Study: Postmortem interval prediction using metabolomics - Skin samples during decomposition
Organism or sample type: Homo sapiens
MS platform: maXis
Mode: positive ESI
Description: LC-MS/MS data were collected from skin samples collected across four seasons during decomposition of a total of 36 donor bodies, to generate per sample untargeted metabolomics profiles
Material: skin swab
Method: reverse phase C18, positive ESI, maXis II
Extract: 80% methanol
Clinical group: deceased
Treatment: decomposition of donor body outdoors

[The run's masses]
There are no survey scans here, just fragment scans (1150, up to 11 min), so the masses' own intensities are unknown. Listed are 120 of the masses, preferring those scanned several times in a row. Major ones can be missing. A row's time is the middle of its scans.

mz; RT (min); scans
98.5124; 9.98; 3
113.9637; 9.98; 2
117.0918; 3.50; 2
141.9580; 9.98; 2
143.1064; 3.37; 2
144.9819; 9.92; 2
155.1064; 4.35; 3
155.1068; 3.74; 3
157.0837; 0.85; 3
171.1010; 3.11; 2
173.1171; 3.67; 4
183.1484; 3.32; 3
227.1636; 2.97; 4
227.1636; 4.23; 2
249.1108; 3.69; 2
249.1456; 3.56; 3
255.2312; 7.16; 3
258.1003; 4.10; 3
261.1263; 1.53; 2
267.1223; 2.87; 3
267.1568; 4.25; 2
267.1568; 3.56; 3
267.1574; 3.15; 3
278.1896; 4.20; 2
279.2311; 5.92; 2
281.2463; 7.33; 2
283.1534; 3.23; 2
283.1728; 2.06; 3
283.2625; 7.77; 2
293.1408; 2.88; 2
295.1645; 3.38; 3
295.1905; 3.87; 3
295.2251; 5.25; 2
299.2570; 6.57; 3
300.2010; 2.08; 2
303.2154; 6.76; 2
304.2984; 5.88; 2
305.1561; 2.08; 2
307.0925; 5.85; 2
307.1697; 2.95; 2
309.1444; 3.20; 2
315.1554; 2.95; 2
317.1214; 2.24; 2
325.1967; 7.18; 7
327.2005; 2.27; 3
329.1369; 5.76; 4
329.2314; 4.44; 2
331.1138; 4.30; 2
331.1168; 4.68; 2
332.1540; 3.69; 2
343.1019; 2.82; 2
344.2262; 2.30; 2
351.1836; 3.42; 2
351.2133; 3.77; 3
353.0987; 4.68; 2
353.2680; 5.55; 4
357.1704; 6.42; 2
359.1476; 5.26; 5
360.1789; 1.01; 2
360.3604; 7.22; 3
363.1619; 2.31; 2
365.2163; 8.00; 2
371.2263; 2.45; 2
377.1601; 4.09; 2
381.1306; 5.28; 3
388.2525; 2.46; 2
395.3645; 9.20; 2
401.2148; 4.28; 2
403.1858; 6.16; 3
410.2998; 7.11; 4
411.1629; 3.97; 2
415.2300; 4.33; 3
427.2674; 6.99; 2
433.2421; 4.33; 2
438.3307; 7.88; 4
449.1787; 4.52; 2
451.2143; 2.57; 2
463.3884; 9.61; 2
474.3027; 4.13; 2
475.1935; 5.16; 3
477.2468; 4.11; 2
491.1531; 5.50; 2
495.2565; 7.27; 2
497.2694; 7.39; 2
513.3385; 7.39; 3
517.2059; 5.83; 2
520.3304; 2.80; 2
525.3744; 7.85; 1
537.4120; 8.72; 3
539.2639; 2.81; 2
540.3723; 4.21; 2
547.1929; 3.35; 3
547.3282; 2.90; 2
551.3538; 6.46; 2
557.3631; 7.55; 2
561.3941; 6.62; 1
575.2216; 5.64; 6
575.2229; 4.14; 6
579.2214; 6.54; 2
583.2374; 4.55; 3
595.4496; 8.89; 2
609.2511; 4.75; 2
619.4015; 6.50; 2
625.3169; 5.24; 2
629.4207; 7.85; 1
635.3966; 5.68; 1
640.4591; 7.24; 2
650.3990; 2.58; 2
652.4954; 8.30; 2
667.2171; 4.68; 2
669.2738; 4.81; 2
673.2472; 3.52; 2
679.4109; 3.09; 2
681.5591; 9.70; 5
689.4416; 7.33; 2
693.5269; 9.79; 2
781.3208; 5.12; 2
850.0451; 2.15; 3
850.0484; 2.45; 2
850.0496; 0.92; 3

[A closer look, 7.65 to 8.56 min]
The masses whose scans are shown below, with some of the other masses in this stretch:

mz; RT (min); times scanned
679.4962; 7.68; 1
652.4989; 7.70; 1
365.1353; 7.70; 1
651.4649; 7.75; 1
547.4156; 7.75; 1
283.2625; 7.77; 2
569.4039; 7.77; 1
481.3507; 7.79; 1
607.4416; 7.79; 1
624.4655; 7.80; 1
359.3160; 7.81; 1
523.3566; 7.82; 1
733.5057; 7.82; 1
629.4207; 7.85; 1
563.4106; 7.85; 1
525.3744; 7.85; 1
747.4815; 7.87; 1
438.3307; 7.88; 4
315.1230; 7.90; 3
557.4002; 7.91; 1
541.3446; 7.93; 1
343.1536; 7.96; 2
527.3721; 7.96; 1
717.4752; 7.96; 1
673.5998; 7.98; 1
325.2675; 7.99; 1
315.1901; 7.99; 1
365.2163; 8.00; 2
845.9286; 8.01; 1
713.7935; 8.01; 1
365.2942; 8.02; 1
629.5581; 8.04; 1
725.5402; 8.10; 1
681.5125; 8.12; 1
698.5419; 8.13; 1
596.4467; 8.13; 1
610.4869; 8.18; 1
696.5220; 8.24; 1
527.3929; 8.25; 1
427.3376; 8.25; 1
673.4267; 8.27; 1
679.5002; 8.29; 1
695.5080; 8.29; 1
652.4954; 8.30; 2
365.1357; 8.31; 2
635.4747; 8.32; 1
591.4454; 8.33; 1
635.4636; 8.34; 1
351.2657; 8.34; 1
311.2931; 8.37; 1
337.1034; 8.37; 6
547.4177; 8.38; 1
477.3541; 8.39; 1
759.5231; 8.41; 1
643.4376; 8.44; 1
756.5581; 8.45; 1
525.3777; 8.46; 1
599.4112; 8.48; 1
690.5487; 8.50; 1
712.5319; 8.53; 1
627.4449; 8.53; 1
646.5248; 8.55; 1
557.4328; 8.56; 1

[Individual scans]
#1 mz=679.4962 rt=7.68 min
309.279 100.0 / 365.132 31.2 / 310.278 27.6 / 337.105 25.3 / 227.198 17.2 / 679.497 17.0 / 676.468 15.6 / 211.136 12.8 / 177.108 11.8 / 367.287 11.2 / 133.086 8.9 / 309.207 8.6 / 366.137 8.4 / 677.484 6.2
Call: Ion formula probably C36H71O11+. (p = 0.58).
Peak assignments: 679.497 = C36H71O11+ precursor; 367.287 = C22H39O4+; 309.279 = C20H37O2+; 309.207 = C18H29O4+; 227.198 = C14H27O2+; 133.086 = C6H13O3+
Possible structures for C36H70O11 [M+H]+ (probability): CCCCCCCCC=CCCCCCCCC(=O)OCCOCCOCCOCCOCCOCCOCCOCCOCCO 0.29; CCCCCCCCCCCC(=O)OCCOCCOCCOCCOCCOCCOCCOCCOC(=O)CCCCCCC 0.04; CCCCCCCCCCCC(=O)OCCOCCOCCOCCOCCOCCOCCOCCOC(=O)C(CC)CCCC 0.03; not listed 0.64

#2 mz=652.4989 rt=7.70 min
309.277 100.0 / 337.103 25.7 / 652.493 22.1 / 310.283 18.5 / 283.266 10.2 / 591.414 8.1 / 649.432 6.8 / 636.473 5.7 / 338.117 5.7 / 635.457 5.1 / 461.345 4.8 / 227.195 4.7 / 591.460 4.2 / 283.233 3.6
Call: [M+NH4]+ of C34H66O10; a weak lead is CCCCCCCCC=CCCCCCCCC(=O)OCCOCCOCCOCCOCCOCCOCCOCCO or something close to it. (p = 0.53). Likely class: Fatty Acyls. A better scan would help confirm this.
Peak assignments: 652.493 = C34H70NO10+ precursor; 636.473 = C33H66NO10+; 461.345 = C25H49O7+; 309.277 = C20H37O2+; 283.266 = C18H35O2+

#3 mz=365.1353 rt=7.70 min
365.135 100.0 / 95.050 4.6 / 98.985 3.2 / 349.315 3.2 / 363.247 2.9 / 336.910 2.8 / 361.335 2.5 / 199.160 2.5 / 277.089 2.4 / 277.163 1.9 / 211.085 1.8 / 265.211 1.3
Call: Composition C20H22NaO5+; not identified further. This ion alone may not settle the call.

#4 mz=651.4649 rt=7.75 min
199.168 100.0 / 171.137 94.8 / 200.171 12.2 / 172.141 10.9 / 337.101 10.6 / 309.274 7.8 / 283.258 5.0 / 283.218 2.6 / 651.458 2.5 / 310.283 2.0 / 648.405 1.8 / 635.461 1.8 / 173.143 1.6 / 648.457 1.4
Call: Ion formula probably C34H67O11+. (p = 0.74).
Peak assignments: 199.168 = C12H23O2+; 171.137 = C10H19O2+

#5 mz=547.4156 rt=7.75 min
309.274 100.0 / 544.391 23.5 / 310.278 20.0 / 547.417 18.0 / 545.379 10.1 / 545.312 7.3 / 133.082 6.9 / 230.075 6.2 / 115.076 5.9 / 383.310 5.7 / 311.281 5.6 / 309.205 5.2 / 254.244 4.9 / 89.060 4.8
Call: Composition C30H59O8+; not identified further. A better scan would help confirm this. Much of the strong signal is not assigned to this ion.

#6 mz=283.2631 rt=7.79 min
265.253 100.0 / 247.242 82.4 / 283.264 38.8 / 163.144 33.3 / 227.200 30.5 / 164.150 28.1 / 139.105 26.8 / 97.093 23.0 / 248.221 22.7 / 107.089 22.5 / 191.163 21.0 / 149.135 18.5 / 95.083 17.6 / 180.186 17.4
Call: Composition C18H35O2+; not identified further. Much of the strong signal is not assigned to this ion.

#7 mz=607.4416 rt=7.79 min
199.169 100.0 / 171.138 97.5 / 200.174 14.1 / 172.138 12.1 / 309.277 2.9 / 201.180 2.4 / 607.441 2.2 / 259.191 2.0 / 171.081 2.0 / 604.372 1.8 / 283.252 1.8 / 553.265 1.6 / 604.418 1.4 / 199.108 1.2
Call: Composition C32H63O10+; not identified further. (p = 0.91). Likely class: Fatty Acyls.
Peak assignments: 607.441 = C32H63O10+ precursor; 199.169 = C12H23O2+; 171.138 = C10H19O2+

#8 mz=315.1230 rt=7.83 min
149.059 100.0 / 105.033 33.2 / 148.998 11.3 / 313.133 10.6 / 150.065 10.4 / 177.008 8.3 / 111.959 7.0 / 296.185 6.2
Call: [M+H]+ of C18H18O5, probably Diethylene glycol dibenzoate, O=C(OCCOCCOC(=O)c1ccccc1)c1ccccc1. A better scan would help confirm this. (p = 0.87).
Peak assignments: 149.059 = C9H9O2+ (piece *CCOC(=O)c1ccccc1); 105.033 = C7H5O+ benzoyl
Possible structures for C18H18O5 [M+H]+ (probability): Diethylene glycol dibenzoate, O=C(OCCOCCOC(=O)c1ccccc1)c1ccccc1 0.87; not listed 0.13

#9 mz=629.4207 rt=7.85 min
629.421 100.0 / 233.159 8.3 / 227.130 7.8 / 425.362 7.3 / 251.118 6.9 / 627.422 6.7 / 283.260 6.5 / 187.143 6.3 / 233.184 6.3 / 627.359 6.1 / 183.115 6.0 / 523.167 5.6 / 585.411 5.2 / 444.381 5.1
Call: Composition C32H62NaO10+; not identified further. This ion alone may not settle the call.

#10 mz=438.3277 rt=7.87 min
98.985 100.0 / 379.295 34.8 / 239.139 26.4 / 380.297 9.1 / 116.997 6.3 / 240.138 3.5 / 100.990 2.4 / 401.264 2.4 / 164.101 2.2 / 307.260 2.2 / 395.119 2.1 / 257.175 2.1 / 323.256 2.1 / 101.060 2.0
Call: Ion formula probably C22H49NO5P+. (p = 0.57).
Peak assignments: 379.295 = C20H44O4P+; 239.139 = C10H24O4P+; 98.985 = H4O4P+
Possible structures for C22H45O5P [M+NH4]+ (probability): didecoxyphosphoryl acetate, CCCCCCCCCCOP(=O)(OCCCCCCCCCC)OC(C)=O 0.46; not listed 0.54

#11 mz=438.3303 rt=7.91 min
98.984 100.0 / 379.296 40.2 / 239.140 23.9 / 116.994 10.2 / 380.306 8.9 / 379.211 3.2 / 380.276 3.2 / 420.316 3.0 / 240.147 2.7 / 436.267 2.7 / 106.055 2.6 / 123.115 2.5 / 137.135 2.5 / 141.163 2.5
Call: Ion formula probably C22H49NO5P+. (p = 0.57).
Peak assignments: 379.296 = C20H44O4P+; 239.140 = C10H24O4P+; 98.984 = H4O4P+
Possible structures for C22H45O5P [M+NH4]+ (probability): didecoxyphosphoryl acetate, CCCCCCCCCCOP(=O)(OCCCCCCCCCC)OC(C)=O 0.46; not listed 0.54

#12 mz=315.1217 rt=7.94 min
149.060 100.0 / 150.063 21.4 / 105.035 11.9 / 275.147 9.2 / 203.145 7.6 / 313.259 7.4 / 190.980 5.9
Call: [M+H]+ of C18H18O5, probably Diethylene glycol dibenzoate, O=C(OCCOCCOC(=O)c1ccccc1)c1ccccc1. (p = 0.83).
Peak assignments: 149.060 = C9H9O2+ (piece *CCOC(=O)c1ccccc1); 105.035 = C7H5O+ benzoyl
Possible structures for C18H18O5 [M+H]+ (probability): Diethylene glycol dibenzoate, O=C(OCCOCCOC(=O)c1ccccc1)c1ccccc1 0.83; not listed 0.17

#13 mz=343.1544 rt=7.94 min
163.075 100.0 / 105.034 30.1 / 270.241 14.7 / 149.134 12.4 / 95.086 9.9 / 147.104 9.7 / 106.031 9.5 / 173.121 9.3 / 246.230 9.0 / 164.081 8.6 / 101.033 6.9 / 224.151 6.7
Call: [M+H]+ of C20H22O5, probably Di(propylene glycol) dibenzoate, CC(COCC(C)OC(=O)c1ccccc1)OC(=O)c1ccccc1. (p = 0.72).
Peak assignments: 163.075 = C10H11O2+ (piece *CC(C)OC(=O)c1ccccc1); 149.134 = C11H17+; 105.034 = C7H5O+ benzoyl; 95.086 = C7H11+
Possible structures for C20H22O5 [M+H]+ (probability): Di(propylene glycol) dibenzoate, CC(COCC(C)OC(=O)c1ccccc1)OC(=O)c1ccccc1 0.72; 3-(3-benzoyloxypropoxy)propyl benzoate, O=C(OCCCOCCCOC(=O)c1ccccc1)c1ccccc1 0.11; 2-(2-benzoyloxypropoxy)propyl benzoate, CC(COC(=O)c1ccccc1)OCC(C)OC(=O)c1ccccc1 0.09; not listed 0.08

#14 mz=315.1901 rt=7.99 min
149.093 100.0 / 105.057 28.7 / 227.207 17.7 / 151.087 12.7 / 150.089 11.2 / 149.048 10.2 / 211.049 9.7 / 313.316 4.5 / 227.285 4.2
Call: Formula candidates: C15H27N2O5+, score 0.22.

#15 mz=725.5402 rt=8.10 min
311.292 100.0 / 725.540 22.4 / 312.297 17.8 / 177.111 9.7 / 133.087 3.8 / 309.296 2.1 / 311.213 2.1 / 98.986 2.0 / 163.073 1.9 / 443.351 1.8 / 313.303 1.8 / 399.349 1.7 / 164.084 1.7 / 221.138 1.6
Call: [M+H]+ of C38H76O12; a weak lead is CCCCCCCCCCCCCCCCCC(=O)OCCOCCOCCOCCOCCOCCOCCOCCOCCOCCO or something close to it. (p = 0.56).
Peak assignments: 725.540 = C38H77O12+ precursor; 311.292 = C20H39O2+; 177.111 = C8H17O4+

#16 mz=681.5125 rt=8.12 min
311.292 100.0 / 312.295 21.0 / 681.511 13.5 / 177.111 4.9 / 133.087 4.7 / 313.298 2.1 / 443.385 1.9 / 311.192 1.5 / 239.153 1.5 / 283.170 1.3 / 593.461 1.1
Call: [M+H]+ of C36H72O11; a weak lead is CCCCCCCCCCCCCCCCCC(=O)OCCOCCOCCOCCOCCOCCOCCOCCOCCO or something close to it. (p = 0.67). Likely class: Fatty Acyls.
Peak assignments: 681.511 = C36H73O11+ precursor; 311.292 = C20H39O2+; 177.111 = C8H17O4+; 133.087 = C6H13O3+

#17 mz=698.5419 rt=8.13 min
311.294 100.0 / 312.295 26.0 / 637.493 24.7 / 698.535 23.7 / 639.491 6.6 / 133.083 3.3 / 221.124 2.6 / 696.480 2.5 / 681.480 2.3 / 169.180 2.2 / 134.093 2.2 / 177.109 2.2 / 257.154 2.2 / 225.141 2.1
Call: Comes out with scan 16, and together they fit one molecule, C36H72O11, as [M+H]+ there and [M+NH4]+ here. [M+NH4]+ of C36H72O11; a weak lead is CCCCCCCCCCCCCCCCCC(=O)OCCOCCOCCOCCOCCOCCOCCOCCOCCO or something close to it. (p = 0.65). Likely class: Fatty Acyls.
Peak assignments: 698.535 = C36H76NO11+ precursor; 637.493 = C34H69O10+; 311.294 = C20H39O2+

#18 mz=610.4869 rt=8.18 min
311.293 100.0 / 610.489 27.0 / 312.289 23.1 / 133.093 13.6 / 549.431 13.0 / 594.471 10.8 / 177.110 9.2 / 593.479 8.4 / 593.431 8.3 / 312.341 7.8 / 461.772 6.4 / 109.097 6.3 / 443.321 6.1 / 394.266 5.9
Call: Composition C32H68NO9+; not identified further. This ion alone may not settle the call. (p = 0.93).
Peak assignments: 610.489 = C32H68NO9+ precursor; 549.431 = C30H61O8+; 312.289 = C19H38NO2+; 311.293 = C20H39O2+

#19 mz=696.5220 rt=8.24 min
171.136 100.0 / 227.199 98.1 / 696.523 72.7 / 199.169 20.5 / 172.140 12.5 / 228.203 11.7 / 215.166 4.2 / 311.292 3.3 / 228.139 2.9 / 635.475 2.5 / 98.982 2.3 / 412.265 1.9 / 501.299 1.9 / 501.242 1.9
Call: [M+NH4]+ of C36H70O11; a weak lead is CCCCCCCCCCCC(=O)OCCOCCOCCOCCOCCOCCOCCOCCOC(=O)CCCCCCC or something close to it. (p = 0.56). Likely class: Fatty Acyls.
Peak assignments: 696.523 = C36H74NO11+ precursor; 227.199 = C14H27O2+; 215.166 = C12H23O3+; 199.169 = C12H23O2+; 171.136 = C10H19O2+

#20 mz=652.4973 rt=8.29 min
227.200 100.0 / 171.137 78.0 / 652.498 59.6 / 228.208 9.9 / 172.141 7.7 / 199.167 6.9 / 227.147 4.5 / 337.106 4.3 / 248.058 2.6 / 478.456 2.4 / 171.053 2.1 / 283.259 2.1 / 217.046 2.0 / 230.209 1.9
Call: [M+NH4]+ of C34H66O10; a weak lead is CCCCCCCCCCCC(=O)OCCOCCOCCOCCOCCOCCOCCOC(=O)CCCCCCC or something close to it. (p = 0.66). Likely class: Fatty Acyls.
Peak assignments: 652.498 = C34H70NO10+ precursor; 227.200 = C14H27O2+; 199.167 = C12H23O2+; 171.137 = C10H19O2+

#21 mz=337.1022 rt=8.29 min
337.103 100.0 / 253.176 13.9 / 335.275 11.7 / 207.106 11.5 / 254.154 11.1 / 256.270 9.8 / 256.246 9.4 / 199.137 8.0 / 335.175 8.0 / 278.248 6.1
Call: Composition C18H18NaO5+; not identified further. This ion alone may not settle the call.

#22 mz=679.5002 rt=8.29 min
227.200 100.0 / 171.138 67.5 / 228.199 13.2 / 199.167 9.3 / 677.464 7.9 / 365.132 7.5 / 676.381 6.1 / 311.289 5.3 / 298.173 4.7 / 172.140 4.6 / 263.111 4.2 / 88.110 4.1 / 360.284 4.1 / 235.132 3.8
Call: Appears at about the same time as scan 19, and together they fit one molecule, C36H70O11, as [M+NH4]+ there and [M+H]+ here. Likely CCCCCCCCCCCC(=O)OCCOCCOCCOCCOCCOCCOCCOCCOC(=O)CCCCCCC or a close isomer (C36H70O11, [M+H]+). (p = 0.71).
Peak assignments: 263.111 = C11H19O7+; 227.200 = C14H27O2+; 171.138 = C10H19O2+

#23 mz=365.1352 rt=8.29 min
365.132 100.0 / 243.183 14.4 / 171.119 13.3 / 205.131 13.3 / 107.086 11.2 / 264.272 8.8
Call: Ion formula probably C20H22NaO5+. This ion alone may not settle the call.

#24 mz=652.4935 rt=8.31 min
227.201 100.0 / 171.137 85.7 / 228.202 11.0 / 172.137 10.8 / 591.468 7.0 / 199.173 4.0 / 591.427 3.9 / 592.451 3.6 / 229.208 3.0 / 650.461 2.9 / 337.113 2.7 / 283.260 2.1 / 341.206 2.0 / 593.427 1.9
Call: [M+NH4]+ of C34H66O10; a weak lead is CCCCCCCCCCCC(=O)OCCOCCOCCOCCOCCOCCOCCOC(=O)CCCCCCC or something close to it. (p = 0.65). Likely class: Fatty Acyls.
Peak assignments: 227.201 = C14H27O2+; 171.137 = C10H19O2+

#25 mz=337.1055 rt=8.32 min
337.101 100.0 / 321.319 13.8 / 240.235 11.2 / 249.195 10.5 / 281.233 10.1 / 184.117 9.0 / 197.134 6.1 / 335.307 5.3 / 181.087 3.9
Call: Ion formula probably C18H18NaO5+. This ion alone may not settle the call.

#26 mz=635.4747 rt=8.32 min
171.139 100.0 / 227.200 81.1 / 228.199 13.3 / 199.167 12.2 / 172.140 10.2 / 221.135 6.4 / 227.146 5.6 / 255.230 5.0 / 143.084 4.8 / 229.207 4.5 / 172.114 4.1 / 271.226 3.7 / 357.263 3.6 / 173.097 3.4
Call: [M+H]+ of C34H66O10; a weak lead is CCCCCCCCCCCC(=O)OCCOCCOCCOCCOCCOCCOCCOC(=O)CCCCCCC or something close to it. (p = 0.65).
Peak assignments: 255.230 = C16H31O2+; 227.200 = C14H27O2+; 199.167 = C12H23O2+; 171.139 = C10H19O2+; 143.084 = C11H11+

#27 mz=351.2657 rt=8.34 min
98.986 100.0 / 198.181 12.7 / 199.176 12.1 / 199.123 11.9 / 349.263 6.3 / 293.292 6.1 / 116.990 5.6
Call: Composition C18H40O4P+; not identified further. A better scan would help confirm this. Much of the strong signal is not assigned to this ion.

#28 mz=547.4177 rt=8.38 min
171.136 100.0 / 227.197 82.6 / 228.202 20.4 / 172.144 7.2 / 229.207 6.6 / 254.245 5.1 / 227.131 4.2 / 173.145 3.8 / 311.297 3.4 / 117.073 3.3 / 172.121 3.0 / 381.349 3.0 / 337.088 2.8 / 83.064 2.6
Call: Ion formula probably C30H59O8+. This ion alone may not settle the call. Much of the strong signal is not assigned to this ion.

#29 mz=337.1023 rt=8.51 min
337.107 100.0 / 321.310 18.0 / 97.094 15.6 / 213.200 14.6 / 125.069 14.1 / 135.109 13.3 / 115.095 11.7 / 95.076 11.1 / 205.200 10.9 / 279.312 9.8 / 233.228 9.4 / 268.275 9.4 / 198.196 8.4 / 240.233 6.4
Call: Ion formula probably C18H18NaO5+. This ion alone may not settle the call.

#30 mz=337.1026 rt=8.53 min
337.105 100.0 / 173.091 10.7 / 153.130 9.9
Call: Composition C18H18NaO5+; not identified further. This ion alone may not settle the call.

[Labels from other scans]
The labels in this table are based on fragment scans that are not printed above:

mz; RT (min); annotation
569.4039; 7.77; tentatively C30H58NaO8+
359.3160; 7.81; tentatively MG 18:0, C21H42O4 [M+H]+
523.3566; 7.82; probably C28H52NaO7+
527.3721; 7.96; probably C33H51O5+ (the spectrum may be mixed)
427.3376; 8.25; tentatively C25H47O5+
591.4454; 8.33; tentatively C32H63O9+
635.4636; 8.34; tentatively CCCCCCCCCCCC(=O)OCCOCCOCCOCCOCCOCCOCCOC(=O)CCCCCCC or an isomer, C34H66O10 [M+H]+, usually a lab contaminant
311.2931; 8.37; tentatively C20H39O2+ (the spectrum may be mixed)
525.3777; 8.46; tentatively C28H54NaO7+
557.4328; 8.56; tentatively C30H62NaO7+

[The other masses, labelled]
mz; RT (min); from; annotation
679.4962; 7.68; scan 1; tentatively C36H71O11+
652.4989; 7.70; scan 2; tentatively CCCCCCCCC=CCCCCCCCC(=O)OCCOCCOCCOCCOCCOCCOCCOCCO or an isomer, C34H66O10 [M+NH4]+, usually a lab contaminant
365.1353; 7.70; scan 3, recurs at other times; probably C20H22NaO5+ (perhaps background, or a peak's tail)
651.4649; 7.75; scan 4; tentatively C34H67O11+
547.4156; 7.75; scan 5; probably C30H59O8+ (the spectrum may be mixed)
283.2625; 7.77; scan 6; probably C18H35O2+ (the spectrum may be mixed)
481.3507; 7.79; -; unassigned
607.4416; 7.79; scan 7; C32H63O10+
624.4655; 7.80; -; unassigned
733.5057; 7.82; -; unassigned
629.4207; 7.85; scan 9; probably C32H62NaO10+
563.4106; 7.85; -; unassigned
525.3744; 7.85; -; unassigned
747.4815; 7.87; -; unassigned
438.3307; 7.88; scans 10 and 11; tentatively C22H49NO5P+
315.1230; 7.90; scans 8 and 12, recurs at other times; likely Diethylene glycol dibenzoate, C18H18O5 [M+H]+, usually a lab contaminant (perhaps background, or a peak's tail)
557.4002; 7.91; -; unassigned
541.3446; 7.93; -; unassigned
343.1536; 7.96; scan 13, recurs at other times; likely Di(propylene glycol) dibenzoate, C20H22O5 [M+H]+, usually a lab contaminant (perhaps background, or a peak's tail)
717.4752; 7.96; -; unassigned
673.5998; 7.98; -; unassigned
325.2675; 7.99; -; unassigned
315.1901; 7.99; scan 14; unassigned
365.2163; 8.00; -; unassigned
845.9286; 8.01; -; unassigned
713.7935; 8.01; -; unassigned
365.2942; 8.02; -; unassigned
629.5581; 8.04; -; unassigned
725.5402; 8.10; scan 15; tentatively CCCCCCCCCCCCCCCCCC(=O)OCCOCCOCCOCCOCCOCCOCCOCCOCCOCCO or an isomer, C38H76O12 [M+H]+, usually a lab contaminant
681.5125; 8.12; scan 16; tentatively CCCCCCCCCCCCCCCCCC(=O)OCCOCCOCCOCCOCCOCCOCCOCCOCCO or an isomer, C36H72O11 [M+H]+, usually a lab contaminant
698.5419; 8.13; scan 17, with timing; probably [M+NH4]+ of the molecule that gives 681.5125 (C36H72O11), usually a lab contaminant
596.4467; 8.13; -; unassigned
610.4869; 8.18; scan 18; probably C32H68NO9+
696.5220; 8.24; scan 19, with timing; probably [M+NH4]+ of the molecule that gives 679.5002 (C36H70O11), usually a lab contaminant
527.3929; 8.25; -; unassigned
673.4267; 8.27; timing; probably [M+K]+ of the molecule that gives 635.4747 (C34H66O10), usually a lab contaminant
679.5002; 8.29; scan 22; likely CCCCCCCCCCCC(=O)OCCOCCOCCOCCOCCOCCOCCOCCOC(=O)CCCCCCC or an isomer, C36H70O11 [M+H]+, usually a lab contaminant
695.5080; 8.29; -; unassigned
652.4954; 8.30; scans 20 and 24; tentatively CCCCCCCCCCCC(=O)OCCOCCOCCOCCOCCOCCOCCOC(=O)CCCCCCC or an isomer, C34H66O10 [M+NH4]+, usually a lab contaminant
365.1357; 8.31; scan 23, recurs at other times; tentatively C20H22NaO5+ (perhaps background, or a peak's tail)
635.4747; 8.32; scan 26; tentatively CCCCCCCCCCCC(=O)OCCOCCOCCOCCOCCOCCOCCOC(=O)CCCCCCC or an isomer, C34H66O10 [M+H]+, usually a lab contaminant
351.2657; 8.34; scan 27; probably C18H40O4P+ (the spectrum may be mixed)
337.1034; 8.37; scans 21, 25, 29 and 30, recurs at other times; probably C18H18NaO5+ (perhaps background, or a peak's tail)
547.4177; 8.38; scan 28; tentatively C30H59O8+ (the spectrum may be mixed)
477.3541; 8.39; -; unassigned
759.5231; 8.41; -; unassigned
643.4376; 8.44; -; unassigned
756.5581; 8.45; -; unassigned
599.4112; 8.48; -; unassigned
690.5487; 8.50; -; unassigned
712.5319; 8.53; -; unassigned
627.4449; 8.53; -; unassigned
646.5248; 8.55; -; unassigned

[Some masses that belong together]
- At 8.12 min, 2 masses probably come from one molecule, tentatively CCCCCCCCCCCCCCCCCC(=O)OCCOCCOCCOCCOCCOCCOCCOCCOCCO or an isomer (C36H72O11), usually a lab contaminant: 681.5125 [M+H]+ and 698.5419 [M+NH4]+.
- At 8.29 min, 2 masses probably come from one molecule, likely CCCCCCCCCCCC(=O)OCCOCCOCCOCCOCCOCCOCCOCCOC(=O)CCCCCCC or an isomer (C36H70O11), usually a lab contaminant: 679.5002 [M+H]+ and 696.5220 [M+NH4]+.
- At 8.32 min, 2 masses probably come from one molecule, tentatively CCCCCCCCCCCC(=O)OCCOCCOCCOCCOCCOCCOCCOC(=O)CCCCCCC or an isomer (C34H66O10), usually a lab contaminant: 635.4747 [M+H]+ and 673.4267 [M+K]+.